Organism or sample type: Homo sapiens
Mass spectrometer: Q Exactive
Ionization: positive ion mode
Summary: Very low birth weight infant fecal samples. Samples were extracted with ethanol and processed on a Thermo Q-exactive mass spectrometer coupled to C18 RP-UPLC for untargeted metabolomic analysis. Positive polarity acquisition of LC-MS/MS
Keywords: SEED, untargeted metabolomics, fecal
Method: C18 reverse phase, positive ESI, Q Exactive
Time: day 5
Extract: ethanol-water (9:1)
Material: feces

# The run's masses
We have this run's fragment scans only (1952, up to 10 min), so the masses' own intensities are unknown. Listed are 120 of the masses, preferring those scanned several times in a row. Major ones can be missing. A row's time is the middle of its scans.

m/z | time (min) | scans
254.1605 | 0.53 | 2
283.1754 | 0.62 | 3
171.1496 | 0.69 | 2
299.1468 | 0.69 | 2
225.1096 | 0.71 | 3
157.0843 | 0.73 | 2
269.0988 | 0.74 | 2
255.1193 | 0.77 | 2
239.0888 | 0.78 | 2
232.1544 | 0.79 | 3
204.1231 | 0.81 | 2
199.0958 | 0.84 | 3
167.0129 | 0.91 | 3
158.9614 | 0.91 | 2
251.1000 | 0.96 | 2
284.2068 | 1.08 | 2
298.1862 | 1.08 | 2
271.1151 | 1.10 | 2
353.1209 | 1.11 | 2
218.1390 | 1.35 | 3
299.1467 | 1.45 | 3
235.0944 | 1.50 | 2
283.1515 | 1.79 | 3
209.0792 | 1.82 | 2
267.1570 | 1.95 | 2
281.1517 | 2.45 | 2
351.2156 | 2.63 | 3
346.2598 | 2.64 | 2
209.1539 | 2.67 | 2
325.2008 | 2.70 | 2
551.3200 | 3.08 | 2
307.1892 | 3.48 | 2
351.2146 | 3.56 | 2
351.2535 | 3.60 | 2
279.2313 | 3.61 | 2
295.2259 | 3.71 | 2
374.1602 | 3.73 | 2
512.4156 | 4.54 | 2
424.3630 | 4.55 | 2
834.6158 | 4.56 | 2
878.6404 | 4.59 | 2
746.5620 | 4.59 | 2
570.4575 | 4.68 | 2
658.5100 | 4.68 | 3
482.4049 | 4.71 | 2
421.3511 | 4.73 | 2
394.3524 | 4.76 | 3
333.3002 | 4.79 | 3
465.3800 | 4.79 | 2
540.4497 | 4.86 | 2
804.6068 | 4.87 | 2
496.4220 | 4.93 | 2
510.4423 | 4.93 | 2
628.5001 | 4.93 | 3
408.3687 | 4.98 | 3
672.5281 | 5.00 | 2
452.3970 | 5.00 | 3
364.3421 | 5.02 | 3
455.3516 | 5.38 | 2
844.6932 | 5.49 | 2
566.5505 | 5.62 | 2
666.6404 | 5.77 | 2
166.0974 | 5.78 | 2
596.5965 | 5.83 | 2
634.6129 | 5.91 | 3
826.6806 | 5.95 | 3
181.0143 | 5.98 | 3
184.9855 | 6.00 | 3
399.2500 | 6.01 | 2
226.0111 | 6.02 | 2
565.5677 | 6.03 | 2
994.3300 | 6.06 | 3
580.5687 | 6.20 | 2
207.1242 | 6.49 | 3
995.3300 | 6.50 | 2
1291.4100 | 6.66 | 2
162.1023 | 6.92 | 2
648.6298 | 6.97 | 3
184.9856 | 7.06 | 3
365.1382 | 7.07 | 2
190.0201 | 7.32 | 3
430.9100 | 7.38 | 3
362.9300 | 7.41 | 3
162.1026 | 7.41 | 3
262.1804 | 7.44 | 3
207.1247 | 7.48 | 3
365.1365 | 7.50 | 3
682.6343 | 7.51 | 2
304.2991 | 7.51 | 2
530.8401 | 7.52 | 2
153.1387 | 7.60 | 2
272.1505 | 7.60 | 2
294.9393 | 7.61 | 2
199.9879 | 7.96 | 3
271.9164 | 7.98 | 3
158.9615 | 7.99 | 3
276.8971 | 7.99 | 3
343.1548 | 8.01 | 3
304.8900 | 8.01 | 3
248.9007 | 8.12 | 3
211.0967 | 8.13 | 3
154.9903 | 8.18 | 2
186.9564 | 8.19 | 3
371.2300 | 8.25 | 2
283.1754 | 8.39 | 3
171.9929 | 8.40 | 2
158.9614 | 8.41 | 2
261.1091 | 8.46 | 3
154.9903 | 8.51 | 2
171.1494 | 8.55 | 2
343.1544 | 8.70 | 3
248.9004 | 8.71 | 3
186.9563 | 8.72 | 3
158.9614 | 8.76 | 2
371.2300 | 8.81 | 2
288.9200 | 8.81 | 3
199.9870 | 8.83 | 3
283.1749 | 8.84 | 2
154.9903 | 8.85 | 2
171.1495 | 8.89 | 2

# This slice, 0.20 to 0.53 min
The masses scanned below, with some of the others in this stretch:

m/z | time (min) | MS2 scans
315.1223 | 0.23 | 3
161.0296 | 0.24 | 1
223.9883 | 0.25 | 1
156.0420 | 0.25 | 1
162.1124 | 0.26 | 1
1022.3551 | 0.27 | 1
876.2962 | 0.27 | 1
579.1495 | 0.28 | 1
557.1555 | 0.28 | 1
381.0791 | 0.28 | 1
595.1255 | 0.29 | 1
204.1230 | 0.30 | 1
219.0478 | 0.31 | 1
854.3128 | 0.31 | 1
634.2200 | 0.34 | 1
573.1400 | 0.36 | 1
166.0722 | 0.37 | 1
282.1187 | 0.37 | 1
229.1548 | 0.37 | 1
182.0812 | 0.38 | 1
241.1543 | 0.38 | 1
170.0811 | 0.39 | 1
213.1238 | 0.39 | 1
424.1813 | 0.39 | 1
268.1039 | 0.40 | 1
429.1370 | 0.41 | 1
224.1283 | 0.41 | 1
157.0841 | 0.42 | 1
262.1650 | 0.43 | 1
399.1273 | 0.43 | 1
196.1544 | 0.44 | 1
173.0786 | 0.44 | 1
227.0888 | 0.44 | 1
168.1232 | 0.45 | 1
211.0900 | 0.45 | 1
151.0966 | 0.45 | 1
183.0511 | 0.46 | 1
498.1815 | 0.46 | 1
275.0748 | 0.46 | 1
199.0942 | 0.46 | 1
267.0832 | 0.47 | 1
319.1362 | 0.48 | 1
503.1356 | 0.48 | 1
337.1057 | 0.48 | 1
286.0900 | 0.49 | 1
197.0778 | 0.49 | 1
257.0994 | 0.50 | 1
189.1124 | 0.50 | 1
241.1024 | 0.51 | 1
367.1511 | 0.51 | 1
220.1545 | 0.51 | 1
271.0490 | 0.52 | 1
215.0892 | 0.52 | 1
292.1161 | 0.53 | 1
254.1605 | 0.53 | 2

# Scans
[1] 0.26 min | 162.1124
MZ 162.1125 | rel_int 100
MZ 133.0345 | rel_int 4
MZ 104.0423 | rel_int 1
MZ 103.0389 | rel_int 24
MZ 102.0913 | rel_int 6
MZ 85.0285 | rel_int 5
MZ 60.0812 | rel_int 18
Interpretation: Ion formula C7H16NO3+; adduct and structure open. (p = 1.00). Class: Organonitrogen compounds.
Assigned peaks: m/z 60.0812 C3H10N+; m/z 85.0285 C4H5O2+; m/z 102.0913 C5H12NO+ (C2H4O2 lost); m/z 103.0389 C4H7O3+ (C3H9N lost); m/z 162.1125 C7H16NO3+ precursor

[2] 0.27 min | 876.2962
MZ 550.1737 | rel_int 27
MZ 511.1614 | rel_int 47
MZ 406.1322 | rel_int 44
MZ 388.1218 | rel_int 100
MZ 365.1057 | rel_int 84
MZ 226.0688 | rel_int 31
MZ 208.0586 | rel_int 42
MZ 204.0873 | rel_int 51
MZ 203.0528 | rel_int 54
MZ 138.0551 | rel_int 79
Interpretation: Likely formula C32H55NO25 ([M+Na]+, ion C32H55NNaO25+). (p = 0.97). Class: Organooxygen compounds.
Chance of each structure for C32H55NO25 [M+Na]+: Lacto-N-fucopentaose V, CC(=O)NC1C(OC2C(O)C(CO)OC(OC(C(O)CO)C(OC3OC(C)C(O)C(O)C3O)C(O)C=O)C2O)OC(CO)C(O)C1OC1OC(CO)C(O)C(O)C1O, p=0.07; CC(=O)NC1C(OC2C(O)C(CO)OC(OC3C(CO)OC(OC4OC(C)C(O)C(O)C4O)C(O)C3O)C2O)OC(CO)C(O)C1OC1OC(CO)C(O)C(O)C1O, p=0.04; CC(=O)NC1C(OC2C(O)C(CO)OC(OC3C(CO)OC(O)C(O)C3OC3OC(C)C(O)C(O)C3O)C2O)OC(CO)C(O)C1OC1OC(CO)C(O)C(O)C1O, p=0.04; Lacto-N-fucopentaose-2, CC(=O)NC1C(OC2C(O)C(CO)OC(OC(C(O)CO)C(O)C(O)C=O)C2O)OC(CO)C(OC2OC(C)C(O)C(O)C2O)C1OC1OC(CO)C(O)C(O)C1O, p=0.04; other, p=0.81
Assigned peaks: m/z 138.0551 C7H8NO2+; m/z 203.0528 C6H12NaO6+; m/z 204.0873 C8H14NO5+; m/z 208.0586 C8H11NNaO4+; m/z 226.0688 C8H13NNaO5+; m/z 511.1614 C18H32NaO15+

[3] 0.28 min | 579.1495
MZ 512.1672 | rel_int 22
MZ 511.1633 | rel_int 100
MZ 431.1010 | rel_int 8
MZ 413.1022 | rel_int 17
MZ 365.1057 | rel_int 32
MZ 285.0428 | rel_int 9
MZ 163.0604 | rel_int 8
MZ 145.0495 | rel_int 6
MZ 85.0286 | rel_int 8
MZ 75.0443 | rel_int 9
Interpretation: Small ions: 85.0286 C4H5O2+, 75.0443 C3H7O2+. No formula scored well. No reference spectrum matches.

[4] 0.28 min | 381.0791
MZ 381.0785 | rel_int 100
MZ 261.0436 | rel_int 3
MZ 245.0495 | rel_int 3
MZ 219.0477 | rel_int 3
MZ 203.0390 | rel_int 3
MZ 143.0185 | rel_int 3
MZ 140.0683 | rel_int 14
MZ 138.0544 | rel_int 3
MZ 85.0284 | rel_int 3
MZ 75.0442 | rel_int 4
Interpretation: Tentative composition C15H18NaO10+. A better scan would help confirm this. (p = 0.78).
Assigned peaks: m/z 75.0442 C3H7O2+; m/z 85.0284 C4H5O2+; m/z 219.0477 C6H12NaO7+; m/z 245.0495 C6H13O10+; m/z 381.0785 C15H18NaO10+ precursor

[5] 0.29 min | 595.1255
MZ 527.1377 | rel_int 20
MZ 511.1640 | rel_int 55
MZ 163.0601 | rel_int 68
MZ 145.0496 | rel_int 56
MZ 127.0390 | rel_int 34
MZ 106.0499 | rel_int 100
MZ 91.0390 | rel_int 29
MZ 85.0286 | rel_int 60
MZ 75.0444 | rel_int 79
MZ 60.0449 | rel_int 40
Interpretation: Small ions: 106.0499 C3H8NO3+, 91.0390 C3H7O3+, 85.0286 C4H5O2+, 75.0444 C3H7O2+, 60.0449 C2H6NO+. No formula scored well. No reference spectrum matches.

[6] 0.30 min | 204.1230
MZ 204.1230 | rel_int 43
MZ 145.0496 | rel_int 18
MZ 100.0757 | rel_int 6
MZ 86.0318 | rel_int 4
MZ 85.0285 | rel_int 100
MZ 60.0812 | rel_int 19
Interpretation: [M]+, C9H18NO4, CC(=O)OC(CC(=O)O)C[N+](C)(C)C, Acetylcarnitine [level 2] Shorthand CAR 2:0. No standard was run, so an isomer is possible. Class: Lipids and lipid-like molecules > Fatty Acyls.
Assigned peaks: m/z 60.0812 C3H10N+ protonated trimethylamine; m/z 85.0285 C4H5O2+ acylcarnitine marker; m/z 145.0496 C6H9O4+ (*CC(CC(=O)O)OC(C)=O); m/z 204.1230 C9H18NO4+ precursor

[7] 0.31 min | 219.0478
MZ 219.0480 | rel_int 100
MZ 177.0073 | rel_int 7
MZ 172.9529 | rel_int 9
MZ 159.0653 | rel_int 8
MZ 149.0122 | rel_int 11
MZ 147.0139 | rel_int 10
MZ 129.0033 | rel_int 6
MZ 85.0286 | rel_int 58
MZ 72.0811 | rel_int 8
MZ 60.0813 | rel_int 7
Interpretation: Tentative composition C6H12NaO7+. A better scan would help confirm this. (p = 0.76).
Chance of each structure for C6H12O7 [M+Na]+: 6-hydroperoxycyclohexane-1,2,3,4,5-pentol, OOC1C(O)C(O)C(O)C(O)C1O, p=0.04; 6-(hydroperoxymethyl)oxane-2,3,4,5-tetrol, OOCC1OC(O)C(O)C(O)C1O, p=0.04; 1-(dioxiran-3-yl)pentane-1,2,3,4,5-pentol, OCC(O)C(O)C(O)C(O)C1OO1, p=0.03; 2-hydroperoxy-6-(hydroxymethyl)oxane-3,4,5-triol, OCC1OC(OO)C(O)C(O)C1O, p=0.03; other, p=0.86
Assigned peaks: m/z 85.0286 C4H5O2+; m/z 219.0480 C6H12NaO7+ precursor

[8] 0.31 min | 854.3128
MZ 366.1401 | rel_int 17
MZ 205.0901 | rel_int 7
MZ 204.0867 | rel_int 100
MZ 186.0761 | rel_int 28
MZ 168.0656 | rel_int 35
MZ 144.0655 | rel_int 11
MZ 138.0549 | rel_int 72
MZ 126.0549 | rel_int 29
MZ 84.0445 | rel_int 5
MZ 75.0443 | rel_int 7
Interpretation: Appears at about the same time as scan 2, and the two masses fit one molecule, C32H55NO25, as [M+Na]+ there and [M+H]+ here. The ion is then C32H56NO25+.
Chance of each structure for C32H55NO25 [M+H]+: CC(=O)NC1C(OC2C(O)C(CO)OC(OC3C(CO)OC(O)C(O)C3O)C2O)OC(CO)C(OC2OC(C)C(O)C(O)C2O)C1OC1OC(CO)C(O)C(O)C1O, p=0.05; Glycan LNFP III, CC(=O)NC1C(OC2C(O)C(CO)OC(OC3C(CO)OC(O)C(O)C3O)C2O)OC(CO)C(OC2OC(CO)C(O)C(O)C2O)C1OC1OC(C)C(O)C(O)C1O, p=0.05; CC(=O)NC1C(OC2C(CO)OC(OC3C(CO)OC(O)C(O)C3O)C(O)C2O)OC(CO)C(OC2OC(CO)C(O)C(O)C2O)C1OC1OC(C)C(O)C(O)C1O, p=0.04; Lacto-N-fucopentaose-2, CC(=O)NC1C(OC2C(O)C(CO)OC(OC(C(O)CO)C(O)C(O)C=O)C2O)OC(CO)C(OC2OC(C)C(O)C(O)C2O)C1OC1OC(CO)C(O)C(O)C1O, p=0.04; other, p=0.82
Assigned peaks: m/z 75.0443 C3H7O2+; m/z 84.0445 C4H6NO+; m/z 126.0549 C6H8NO2+; m/z 138.0549 C7H8NO2+; m/z 144.0655 C6H10NO3+; m/z 168.0656 C8H10NO3+; m/z 186.0761 C8H12NO4+; m/z 204.0867 C8H14NO5+; m/z 366.1401 C14H24NO10+

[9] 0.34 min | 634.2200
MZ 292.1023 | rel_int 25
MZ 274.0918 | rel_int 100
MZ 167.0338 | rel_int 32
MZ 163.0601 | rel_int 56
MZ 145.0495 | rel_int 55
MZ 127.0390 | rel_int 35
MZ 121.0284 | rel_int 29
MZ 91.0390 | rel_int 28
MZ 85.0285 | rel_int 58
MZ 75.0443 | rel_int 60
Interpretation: Likely formula C23H39NO19 ([M+H]+, ion C23H40NO19+). (p = 0.98).
Assigned peaks: m/z 75.0443 C3H7O2+; m/z 85.0285 C4H5O2+; m/z 91.0390 C3H7O3+; m/z 121.0284 C7H5O2+; m/z 127.0390 C6H7O3+; m/z 145.0495 C6H9O4+; m/z 163.0601 C6H11O5+; m/z 167.0338 C8H7O4+; m/z 274.0918 C11H16NO7+; m/z 292.1023 C11H18NO8+

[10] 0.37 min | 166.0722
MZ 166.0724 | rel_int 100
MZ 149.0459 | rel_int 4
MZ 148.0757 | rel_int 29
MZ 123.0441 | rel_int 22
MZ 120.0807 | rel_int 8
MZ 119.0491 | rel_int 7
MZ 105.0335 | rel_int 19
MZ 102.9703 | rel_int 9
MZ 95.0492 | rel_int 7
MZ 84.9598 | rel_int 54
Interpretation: Tentative composition C6H8N5O+. The call may need more than this one scan.

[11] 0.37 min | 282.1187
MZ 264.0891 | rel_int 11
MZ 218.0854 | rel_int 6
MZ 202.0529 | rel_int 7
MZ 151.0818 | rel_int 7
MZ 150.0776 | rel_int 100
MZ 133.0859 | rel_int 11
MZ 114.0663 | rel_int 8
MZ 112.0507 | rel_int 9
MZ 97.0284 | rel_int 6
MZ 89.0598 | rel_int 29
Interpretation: Ion formula C11H16N5O4+; adduct and structure open. (p = 1.00). Class: Purine nucleosides.
Assigned peaks: m/z 89.0598 C4H9O2+; m/z 97.0284 C5H5O2+; m/z 112.0507 C4H6N3O+; m/z 114.0663 C4H8N3O+; m/z 133.0859 C6H13O3+; m/z 150.0776 C6H8N5+

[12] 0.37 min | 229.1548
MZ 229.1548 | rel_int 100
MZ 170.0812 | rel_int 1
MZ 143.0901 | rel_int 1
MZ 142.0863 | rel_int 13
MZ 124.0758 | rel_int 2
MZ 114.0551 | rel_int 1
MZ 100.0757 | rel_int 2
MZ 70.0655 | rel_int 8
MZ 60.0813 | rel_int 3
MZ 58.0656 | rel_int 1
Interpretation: Likely Tmap, CC(C(=O)N1CCCC1C(=O)[O-])[N+](C)(C)C (C11H21N2O3, [M]+). (p = 0.70). Class: Carboxylic acids and derivatives.
Chance of each structure for C11H20N2O3 [M]+: Tmap, CC(C(=O)N1CCCC1C(=O)[O-])[N+](C)(C)C, p=0.70; other, p=0.30
Assigned peaks: m/z 58.0656 C3H8N+; m/z 60.0813 C3H10N+ protonated trimethylamine; m/z 70.0655 C4H8N+ pyrrolinium (proline/pyrrolidine immonium); m/z 100.0757 C5H10NO+; m/z 114.0551 C5H8NO2+; m/z 124.0758 C7H10NO+; m/z 142.0863 C7H12NO2+ (C4H9NO lost); m/z 170.0812 C8H12NO3+ (C3H9N lost); m/z 229.1548 C11H21N2O3+ precursor

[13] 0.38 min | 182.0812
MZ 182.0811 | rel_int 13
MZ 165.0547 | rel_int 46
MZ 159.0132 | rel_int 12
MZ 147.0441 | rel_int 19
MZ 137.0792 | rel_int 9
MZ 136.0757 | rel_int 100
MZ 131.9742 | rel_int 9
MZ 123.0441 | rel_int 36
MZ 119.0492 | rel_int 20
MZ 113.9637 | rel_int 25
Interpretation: [M+H]+ of C9H11NO3. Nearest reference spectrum Tyrosine, NC(Cc1ccc(O)cc1)C(=O)O; the fit is partial, so an isomer is as likely.
Assigned peaks: m/z 119.0492 C8H7O+ (CH5NO2 lost); m/z 123.0441 C7H7O2+ (C2H5NO lost); m/z 136.0757 C8H10NO+ (CH2O2 lost); m/z 147.0441 C9H7O2+ (H2O + NH3 lost); m/z 165.0547 C9H9O3+ (NH3 lost); m/z 182.0811 C9H12NO3+ precursor

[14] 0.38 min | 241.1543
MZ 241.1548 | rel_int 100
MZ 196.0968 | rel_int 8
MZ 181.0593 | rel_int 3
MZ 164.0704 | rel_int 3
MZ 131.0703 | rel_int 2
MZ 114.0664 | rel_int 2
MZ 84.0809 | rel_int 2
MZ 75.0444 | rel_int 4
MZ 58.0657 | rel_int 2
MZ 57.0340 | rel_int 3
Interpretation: Ion formula C12H21N2O3+; adduct and structure open. (p = 0.97).
Assigned peaks: m/z 57.0340 C3H5O+; m/z 58.0657 C3H8N+; m/z 75.0444 C3H7O2+; m/z 84.0809 C5H10N+; m/z 131.0703 C6H11O3+; m/z 164.0704 C9H10NO2+; m/z 196.0968 C10H14NO3+ (C2H7N lost); m/z 241.1548 C12H21N2O3+ precursor

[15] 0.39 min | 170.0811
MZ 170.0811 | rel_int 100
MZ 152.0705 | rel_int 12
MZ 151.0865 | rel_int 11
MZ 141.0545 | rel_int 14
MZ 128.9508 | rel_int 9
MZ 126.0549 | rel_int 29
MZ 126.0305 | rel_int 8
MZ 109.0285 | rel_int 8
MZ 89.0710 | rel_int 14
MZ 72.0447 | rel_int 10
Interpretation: Ion formula C8H12NO3+; adduct and structure open. (p = 0.99).
Chance of each structure for C8H12NO3 [M+H]+: 1-(2-hydroxyethyl)-2-methylpyridin-1-ium-3,4-diol, Cc1c(O)c(O)cc[n+]1CCO, p=0.10; other, p=0.90
Assigned peaks: m/z 72.0447 C3H6NO+ (C5H6O2 lost); m/z 109.0285 C6H5O2+ (C2H7NO lost); m/z 126.0305 C6H6O3+•; m/z 126.0549 C6H8NO2+ (C2H4O lost); m/z 141.0545 C7H9O3+ (CH3N lost); m/z 152.0705 C8H10NO2+ (H2O lost); m/z 170.0811 C8H12NO3+ precursor

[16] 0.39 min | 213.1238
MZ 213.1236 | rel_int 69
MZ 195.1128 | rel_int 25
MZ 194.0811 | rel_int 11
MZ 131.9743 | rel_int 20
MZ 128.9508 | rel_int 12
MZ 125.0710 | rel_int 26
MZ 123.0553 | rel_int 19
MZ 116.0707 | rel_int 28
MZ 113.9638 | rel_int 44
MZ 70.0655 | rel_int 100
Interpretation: Tentatively Pro-Pro, O=C(O)C1CCCN1C(=O)C1CCCN1 or a related isomer (C10H16N2O3, [M+H]+). (p = 0.62). Class: Carboxylic acids and derivatives.
Assigned peaks: m/z 70.0655 C4H8N+; m/z 116.0707 C5H10NO2+ (C5H7NO lost); m/z 123.0553 C6H7N2O+ (C4H10O2 lost); m/z 125.0710 C6H9N2O+ (C4H8O2 lost); m/z 195.1128 C10H15N2O2+ (H2O lost); m/z 213.1236 C10H17N2O3+ precursor

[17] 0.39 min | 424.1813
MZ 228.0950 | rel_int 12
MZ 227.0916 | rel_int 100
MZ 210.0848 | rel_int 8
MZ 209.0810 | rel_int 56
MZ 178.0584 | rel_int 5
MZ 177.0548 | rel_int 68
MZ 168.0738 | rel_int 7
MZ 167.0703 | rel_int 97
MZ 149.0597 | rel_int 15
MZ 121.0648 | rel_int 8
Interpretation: Likely formula C17H26O11 ([M+NH4]+, ion C17H30NO11+). (p = 0.99).
Chance of each structure for C17H26O11 [M+NH4]+: COc1cc(C(O)C(O)CO)cc(OC)c1OC1OC(CO)C(O)C(O)C1O, p=0.15; COc1cc(C(O)C(CO)OC2OC(CO)C(O)C(O)C2O)cc(OC)c1O, p=0.13; COc1cc(C(OC2OC(CO)C(O)C(O)C2O)C(O)CO)cc(OC)c1O, p=0.12; COc1cc(C(O)C(O)COC2OC(CO)C(O)C(O)C2O)cc(OC)c1O, p=0.03; other, p=0.57
Assigned peaks: m/z 121.0648 C8H9O+; m/z 149.0597 C9H9O2+; m/z 167.0703 C9H11O3+; m/z 177.0548 C10H9O3+; m/z 209.0810 C11H13O4+; m/z 227.0916 C11H15O5+

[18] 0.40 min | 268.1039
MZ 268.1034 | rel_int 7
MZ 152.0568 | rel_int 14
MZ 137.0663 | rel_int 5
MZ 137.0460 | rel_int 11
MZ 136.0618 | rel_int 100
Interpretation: C10H13N5O4, seen as [M+H]+; assigned to Adenosine, Nc1ncnc2c1ncn2C1OC(CO)C(O)C1O. (p = 0.92).
Chance of each structure for C10H13N5O4 [M+H]+: Adenosine, Nc1ncnc2c1ncn2C1OC(CO)C(O)C1O, p=0.92; other, p=0.08
Assigned peaks: m/z 136.0618 C5H6N5+ protonated adenine; m/z 137.0460 C5H5N4O+; m/z 152.0568 C5H6N5O+; m/z 268.1034 C10H14N5O4+ precursor

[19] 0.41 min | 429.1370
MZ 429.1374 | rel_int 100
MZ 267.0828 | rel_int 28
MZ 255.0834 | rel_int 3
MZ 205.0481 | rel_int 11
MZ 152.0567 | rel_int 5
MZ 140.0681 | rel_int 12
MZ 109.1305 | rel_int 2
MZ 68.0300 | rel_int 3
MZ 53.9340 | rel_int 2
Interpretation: Appears at about the same time as scan 17, and together they fit one molecule, C17H26O11, as [M+NH4]+ there and [M+Na]+ here. So this ion is probably C17H26NaO11+.
Assigned peaks: m/z 205.0481 C9H10NaO4+; m/z 255.0834 C10H16NaO6+; m/z 267.0828 C11H16NaO6+; m/z 429.1374 C17H26NaO11+ precursor

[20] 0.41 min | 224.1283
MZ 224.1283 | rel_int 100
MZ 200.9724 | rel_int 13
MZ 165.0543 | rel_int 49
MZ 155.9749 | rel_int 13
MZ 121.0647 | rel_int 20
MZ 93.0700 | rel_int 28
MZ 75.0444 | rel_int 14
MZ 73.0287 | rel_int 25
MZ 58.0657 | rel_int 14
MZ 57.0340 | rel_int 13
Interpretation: Ion formula C12H18NO3+; adduct and structure open. (p = 0.99).
Assigned peaks: m/z 57.0340 C3H5O+; m/z 58.0657 C3H8N+; m/z 73.0287 C3H5O2+; m/z 75.0444 C3H7O2+; m/z 93.0700 C7H9+; m/z 121.0647 C8H9O+; m/z 165.0543 C9H9O3+ (C3H9N lost); m/z 224.1283 C12H18NO3+ precursor

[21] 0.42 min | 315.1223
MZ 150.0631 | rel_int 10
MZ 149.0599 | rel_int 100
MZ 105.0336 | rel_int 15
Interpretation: Likely Diethylene glycol dibenzoate, O=C(OCCOCCOC(=O)c1ccccc1)c1ccccc1 (C18H18O5, [M+H]+). (p = 0.84).
Chance of each structure for C18H18O5 [M+H]+: Diethylene glycol dibenzoate, O=C(OCCOCCOC(=O)c1ccccc1)c1ccccc1, p=0.84; other, p=0.16
Assigned peaks: m/z 105.0336 C7H5O+ benzoyl; m/z 149.0599 C9H9O2+ (*CCOC(=O)c1ccccc1)

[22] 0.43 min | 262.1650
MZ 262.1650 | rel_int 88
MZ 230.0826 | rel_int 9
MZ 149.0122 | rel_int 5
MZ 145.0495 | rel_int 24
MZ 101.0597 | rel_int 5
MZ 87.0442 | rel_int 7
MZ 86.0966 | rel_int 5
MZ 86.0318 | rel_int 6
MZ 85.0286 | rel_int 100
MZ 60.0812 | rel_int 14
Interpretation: Lipid: CAR 5:0;O (C12H23NO5, [M+H]+). Only the carbons, unsaturation and extra oxygens of the chain are known.
Assigned peaks: m/z 60.0812 C3H10N+; m/z 85.0286 C4H5O2+; m/z 86.0966 C5H12N+; m/z 87.0442 C4H7O2+; m/z 101.0597 C5H9O2+; m/z 145.0495 C6H9O4+; m/z 262.1650 C12H24NO5+ precursor

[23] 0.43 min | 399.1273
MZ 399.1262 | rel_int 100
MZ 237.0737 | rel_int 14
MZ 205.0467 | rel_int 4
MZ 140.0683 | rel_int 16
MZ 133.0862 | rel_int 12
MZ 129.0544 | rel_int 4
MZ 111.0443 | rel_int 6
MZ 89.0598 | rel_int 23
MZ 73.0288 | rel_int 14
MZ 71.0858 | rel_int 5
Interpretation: Tentative composition C16H24NaO10+. (p = 0.51).
Assigned peaks: m/z 71.0858 C5H11+; m/z 73.0288 C3H5O2+; m/z 89.0598 C4H9O2+; m/z 111.0443 C6H7O2+; m/z 129.0544 C6H9O3+; m/z 133.0862 C6H13O3+; m/z 205.0467 C9H10NaO4+; m/z 237.0737 C10H14NaO5+; m/z 399.1262 C16H24NaO10+ precursor

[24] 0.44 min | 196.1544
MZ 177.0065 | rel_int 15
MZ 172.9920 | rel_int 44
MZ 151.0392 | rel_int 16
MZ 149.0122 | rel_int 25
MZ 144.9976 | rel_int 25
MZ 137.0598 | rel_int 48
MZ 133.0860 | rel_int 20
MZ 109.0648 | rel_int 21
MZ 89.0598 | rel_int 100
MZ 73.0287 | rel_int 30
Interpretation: Tentative composition C8H22NO4+.

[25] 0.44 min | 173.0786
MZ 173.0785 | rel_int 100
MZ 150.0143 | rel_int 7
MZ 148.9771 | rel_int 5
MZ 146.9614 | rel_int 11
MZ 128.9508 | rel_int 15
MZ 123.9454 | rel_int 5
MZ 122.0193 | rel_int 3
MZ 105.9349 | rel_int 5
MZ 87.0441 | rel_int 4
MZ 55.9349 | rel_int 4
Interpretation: Ion formula C6H14NaO4+; adduct and structure open. This ion alone may not settle the call.

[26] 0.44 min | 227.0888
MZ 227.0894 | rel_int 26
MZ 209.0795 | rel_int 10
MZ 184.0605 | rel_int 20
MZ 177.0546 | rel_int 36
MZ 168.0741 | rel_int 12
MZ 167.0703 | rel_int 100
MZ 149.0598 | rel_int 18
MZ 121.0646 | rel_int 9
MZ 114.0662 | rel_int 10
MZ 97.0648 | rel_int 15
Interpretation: Tentative composition C9H16NaO5+. This ion alone may not settle the call. (p = 0.88).
Assigned peaks: m/z 97.0648 C6H9O+; m/z 121.0646 C8H9O+; m/z 149.0598 C9H9O2+; m/z 167.0703 C9H11O3+; m/z 209.0795 C9H14NaO4+ (H2O lost); m/z 227.0894 C9H16NaO5+ precursor

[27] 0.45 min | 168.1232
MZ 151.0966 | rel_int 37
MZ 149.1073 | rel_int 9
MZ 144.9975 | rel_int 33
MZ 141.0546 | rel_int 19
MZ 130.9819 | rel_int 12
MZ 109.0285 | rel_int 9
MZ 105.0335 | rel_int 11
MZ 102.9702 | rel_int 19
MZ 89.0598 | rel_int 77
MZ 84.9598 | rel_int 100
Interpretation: Ion formula C6H18NO4+; adduct and structure open. Some main peaks are unassigned, so the spectrum may be mixed.

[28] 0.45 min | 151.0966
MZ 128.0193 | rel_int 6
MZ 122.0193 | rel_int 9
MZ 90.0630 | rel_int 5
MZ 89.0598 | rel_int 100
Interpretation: Likely formula C6H14O4 ([M+H]+, ion C6H15O4+). A better scan would help confirm this. (p = 0.84).
Chance of each structure for C6H14O4 [M+H]+: Triethylene glycol, OCCOCCOCCO, p=0.42; 1-[2-(2-hydroxyethoxy)ethoxy]ethanol, CC(O)OCCOCCO, p=0.03; other, p=0.55
Assigned peaks: m/z 89.0598 C4H9O2+ (C2H6O2 lost)

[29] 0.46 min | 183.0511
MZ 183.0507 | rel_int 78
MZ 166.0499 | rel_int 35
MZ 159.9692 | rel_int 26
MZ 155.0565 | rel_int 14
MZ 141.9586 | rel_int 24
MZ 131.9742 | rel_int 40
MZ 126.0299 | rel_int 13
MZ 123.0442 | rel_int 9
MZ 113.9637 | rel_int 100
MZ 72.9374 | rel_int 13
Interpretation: Ion formula C6H7N4O3+; adduct and structure open. A better scan would help confirm this. Some main peaks are unassigned, so the spectrum may be mixed.

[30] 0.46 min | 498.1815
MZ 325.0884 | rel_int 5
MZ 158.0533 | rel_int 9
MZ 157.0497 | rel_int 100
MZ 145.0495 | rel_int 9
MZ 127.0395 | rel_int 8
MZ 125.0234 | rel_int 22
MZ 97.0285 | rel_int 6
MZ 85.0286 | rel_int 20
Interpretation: Likely formula C19H28O14 ([M+NH4]+, ion C19H32NO14+). (p = 1.00).
Chance of each structure for C19H28O14 [M+NH4]+: COc1cc(OC2OC(COC3OC(CO)C(O)C(O)C3O)C(O)C(O)C2O)cc(O)c1O (in silico), p=0.09; COc1c(O)cc(OC2OC(COC3OC(CO)C(O)C(O)C3O)C(O)C(O)C2O)cc1O (in silico), p=0.04; other, p=0.87
Assigned peaks: m/z 85.0286 C4H5O2+; m/z 97.0285 C5H5O2+; m/z 125.0234 C6H5O3+; m/z 127.0395 C6H7O3+; m/z 145.0495 C6H9O4+; m/z 157.0497 C7H9O4+

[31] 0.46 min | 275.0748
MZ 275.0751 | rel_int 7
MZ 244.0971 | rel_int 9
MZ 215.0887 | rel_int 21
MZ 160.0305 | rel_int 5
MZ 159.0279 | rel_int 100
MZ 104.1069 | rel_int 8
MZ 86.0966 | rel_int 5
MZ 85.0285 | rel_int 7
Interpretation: Tentative composition C11H15O8+. This ion alone may not settle the call. (p = 0.64).
Assigned peaks: m/z 85.0285 C4H5O2+; m/z 159.0279 C6H7O5+; m/z 275.0751 C11H15O8+ precursor

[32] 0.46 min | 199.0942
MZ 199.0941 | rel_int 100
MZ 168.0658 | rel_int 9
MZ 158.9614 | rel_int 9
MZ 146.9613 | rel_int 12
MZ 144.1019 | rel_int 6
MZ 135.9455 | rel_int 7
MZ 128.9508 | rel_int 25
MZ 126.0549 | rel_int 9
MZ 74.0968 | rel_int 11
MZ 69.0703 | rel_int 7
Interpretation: Small ions: 69.0703 C5H9+. No formula scored well. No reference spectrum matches.

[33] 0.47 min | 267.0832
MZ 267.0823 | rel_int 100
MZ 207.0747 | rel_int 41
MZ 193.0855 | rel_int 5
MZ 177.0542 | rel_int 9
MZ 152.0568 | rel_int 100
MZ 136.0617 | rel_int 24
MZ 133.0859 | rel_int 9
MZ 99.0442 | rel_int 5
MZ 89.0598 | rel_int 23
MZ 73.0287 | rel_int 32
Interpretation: Tentative composition C11H16NaO6+. A better scan would help confirm this.

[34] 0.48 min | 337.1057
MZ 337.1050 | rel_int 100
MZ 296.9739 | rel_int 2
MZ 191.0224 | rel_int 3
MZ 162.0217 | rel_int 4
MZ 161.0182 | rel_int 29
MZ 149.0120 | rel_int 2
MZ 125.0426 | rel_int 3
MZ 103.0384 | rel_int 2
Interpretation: Tentative composition C18H18NaO5+. A better scan would help confirm this.

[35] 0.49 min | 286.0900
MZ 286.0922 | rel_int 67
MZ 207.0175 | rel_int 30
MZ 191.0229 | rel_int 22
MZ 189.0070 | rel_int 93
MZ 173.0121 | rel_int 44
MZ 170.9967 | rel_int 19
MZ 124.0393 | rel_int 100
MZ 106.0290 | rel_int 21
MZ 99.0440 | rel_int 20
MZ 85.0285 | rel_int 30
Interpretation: Tentative composition C12H16NO7+. A better scan would help confirm this. (p = 0.64).
Chance of each structure for C12H15NO7 [M+H]+: Buchananine, O=C(OCC1OC(O)C(O)C(O)C1O)c1cccnc1, p=0.14; O=CC(O)C(O)C(O)C(O)COC(=O)c1ccncc1, p=0.03; O=CC(O)C(O)C(O)C(O)COC(=O)c1cccnc1, p=0.03; other, p=0.80
Assigned peaks: m/z 85.0285 C4H5O2+; m/z 99.0440 C5H7O2+; m/z 106.0290 C6H4NO+; m/z 124.0393 C6H6NO2+; m/z 207.0175 C9H5NO5+•; m/z 286.0922 C12H16NO7+ precursor

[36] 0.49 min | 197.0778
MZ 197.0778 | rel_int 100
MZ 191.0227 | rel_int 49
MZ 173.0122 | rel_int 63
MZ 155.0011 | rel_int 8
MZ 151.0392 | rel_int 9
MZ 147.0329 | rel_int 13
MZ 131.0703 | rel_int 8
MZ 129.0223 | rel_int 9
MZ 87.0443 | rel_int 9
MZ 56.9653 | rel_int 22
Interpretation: Tentative composition C8H14NaO4+. A better scan would help confirm this. Some main peaks are unassigned, so the spectrum may be mixed.

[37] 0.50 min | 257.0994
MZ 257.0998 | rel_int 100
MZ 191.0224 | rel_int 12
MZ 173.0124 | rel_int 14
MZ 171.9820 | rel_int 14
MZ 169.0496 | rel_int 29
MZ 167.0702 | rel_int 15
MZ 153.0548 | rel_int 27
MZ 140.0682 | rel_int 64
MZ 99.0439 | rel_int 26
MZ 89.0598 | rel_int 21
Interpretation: Tentative composition C10H18NaO6+. This ion alone may not settle the call.

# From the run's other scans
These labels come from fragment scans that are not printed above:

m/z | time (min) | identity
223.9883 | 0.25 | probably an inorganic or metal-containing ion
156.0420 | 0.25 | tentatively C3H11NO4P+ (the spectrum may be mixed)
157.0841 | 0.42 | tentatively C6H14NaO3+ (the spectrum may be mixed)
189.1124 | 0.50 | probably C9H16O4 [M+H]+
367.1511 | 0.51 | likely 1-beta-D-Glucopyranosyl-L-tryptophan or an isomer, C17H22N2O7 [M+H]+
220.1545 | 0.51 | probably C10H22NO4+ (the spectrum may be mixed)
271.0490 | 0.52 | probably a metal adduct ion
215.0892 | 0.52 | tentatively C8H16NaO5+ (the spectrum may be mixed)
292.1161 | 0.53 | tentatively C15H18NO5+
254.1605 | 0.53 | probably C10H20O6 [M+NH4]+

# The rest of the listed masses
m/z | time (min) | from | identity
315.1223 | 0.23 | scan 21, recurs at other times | likely Diethylene glycol dibenzoate, C18H18O5 [M+H]+, usually a lab contaminant (perhaps background, or a peak's tail)
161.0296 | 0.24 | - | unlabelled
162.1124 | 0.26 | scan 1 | C7H16NO3+
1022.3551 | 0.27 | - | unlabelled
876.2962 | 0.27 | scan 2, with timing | probably [M+Na]+ of the molecule that gives 854.3128 (C32H55NO25)
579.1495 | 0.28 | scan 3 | unlabelled
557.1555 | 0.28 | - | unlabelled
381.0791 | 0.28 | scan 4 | tentatively C15H18NaO10+
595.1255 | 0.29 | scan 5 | unlabelled
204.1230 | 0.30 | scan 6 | putatively Acetylcarnitine, C9H18NO4 [M]+
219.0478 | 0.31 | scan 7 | tentatively C6H12NaO7+
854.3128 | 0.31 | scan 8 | probably C32H55NO25 [M+H]+
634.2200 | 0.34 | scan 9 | probably C23H39NO19 [M+H]+
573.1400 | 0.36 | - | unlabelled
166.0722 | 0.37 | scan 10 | tentatively C6H8N5O+
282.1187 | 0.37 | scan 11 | C11H16N5O4+
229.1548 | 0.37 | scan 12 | likely Tmap, C11H21N2O3 [M]+
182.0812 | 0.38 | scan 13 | tentatively Tyrosine or an isomer, C9H11NO3 [M+H]+
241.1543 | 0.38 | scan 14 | C12H21N2O3+
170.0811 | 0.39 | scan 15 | C8H12NO3+
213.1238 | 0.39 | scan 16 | tentatively Pro-Pro or an isomer, C10H16N2O3 [M+H]+
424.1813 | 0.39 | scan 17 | probably C17H26O11 [M+NH4]+
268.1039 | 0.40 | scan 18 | Adenosine, C10H13N5O4 [M+H]+
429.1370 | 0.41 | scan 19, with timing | probably [M+Na]+ of the molecule that gives 424.1813 (C17H26O11)
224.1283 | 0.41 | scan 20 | C12H18NO3+
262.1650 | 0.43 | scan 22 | CAR 5:0;O, C12H23NO5 [M+H]+
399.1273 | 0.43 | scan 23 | tentatively C16H24NaO10+
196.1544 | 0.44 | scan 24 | tentatively C8H22NO4+
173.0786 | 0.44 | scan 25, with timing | probably [M+Na]+ of the molecule that gives 151.0966 (C6H14O4)
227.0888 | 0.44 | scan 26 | tentatively C9H16NaO5+
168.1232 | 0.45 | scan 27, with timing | probably [M+NH4]+ of the molecule that gives 151.0966 (C6H14O4)
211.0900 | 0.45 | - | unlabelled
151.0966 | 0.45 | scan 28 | probably C6H14O4 [M+H]+
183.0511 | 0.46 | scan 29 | probably C6H7N4O3+ (the spectrum may be mixed)
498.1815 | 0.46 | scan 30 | probably C19H28O14 [M+NH4]+
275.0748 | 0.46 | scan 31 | tentatively C11H15O8+
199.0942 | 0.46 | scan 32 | unlabelled
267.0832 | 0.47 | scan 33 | tentatively C11H16NaO6+
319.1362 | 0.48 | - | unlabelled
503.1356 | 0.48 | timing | probably [M+Na]+ of the molecule that gives 498.1815 (C19H28O14)
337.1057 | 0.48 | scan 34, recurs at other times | tentatively C18H18NaO5+ (perhaps background, or a peak's tail)
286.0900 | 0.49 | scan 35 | tentatively C12H16NO7+
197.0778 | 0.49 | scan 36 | tentatively C8H14NaO4+ (the spectrum may be mixed)
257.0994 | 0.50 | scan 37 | tentatively C10H18NaO6+
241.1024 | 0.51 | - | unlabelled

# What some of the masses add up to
- At 0.31 min, 2 masses probably come from one molecule, C32H55NO25: 854.3128 [M+H]+ and 876.2962 [M+Na]+.
- At 0.39 min, 2 masses probably come from one molecule, C17H26O11: 424.1813 [M+NH4]+ and 429.1370 [M+Na]+.
- At 0.45 min, 3 masses probably come from one molecule, C6H14O4: 151.0966 [M+H]+, 173.0786 [M+Na]+ and 168.1232 [M+NH4]+.
- At 0.46 min, 2 masses probably come from one molecule, C19H28O14: 498.1815 [M+NH4]+ and 503.1356 [M+Na]+.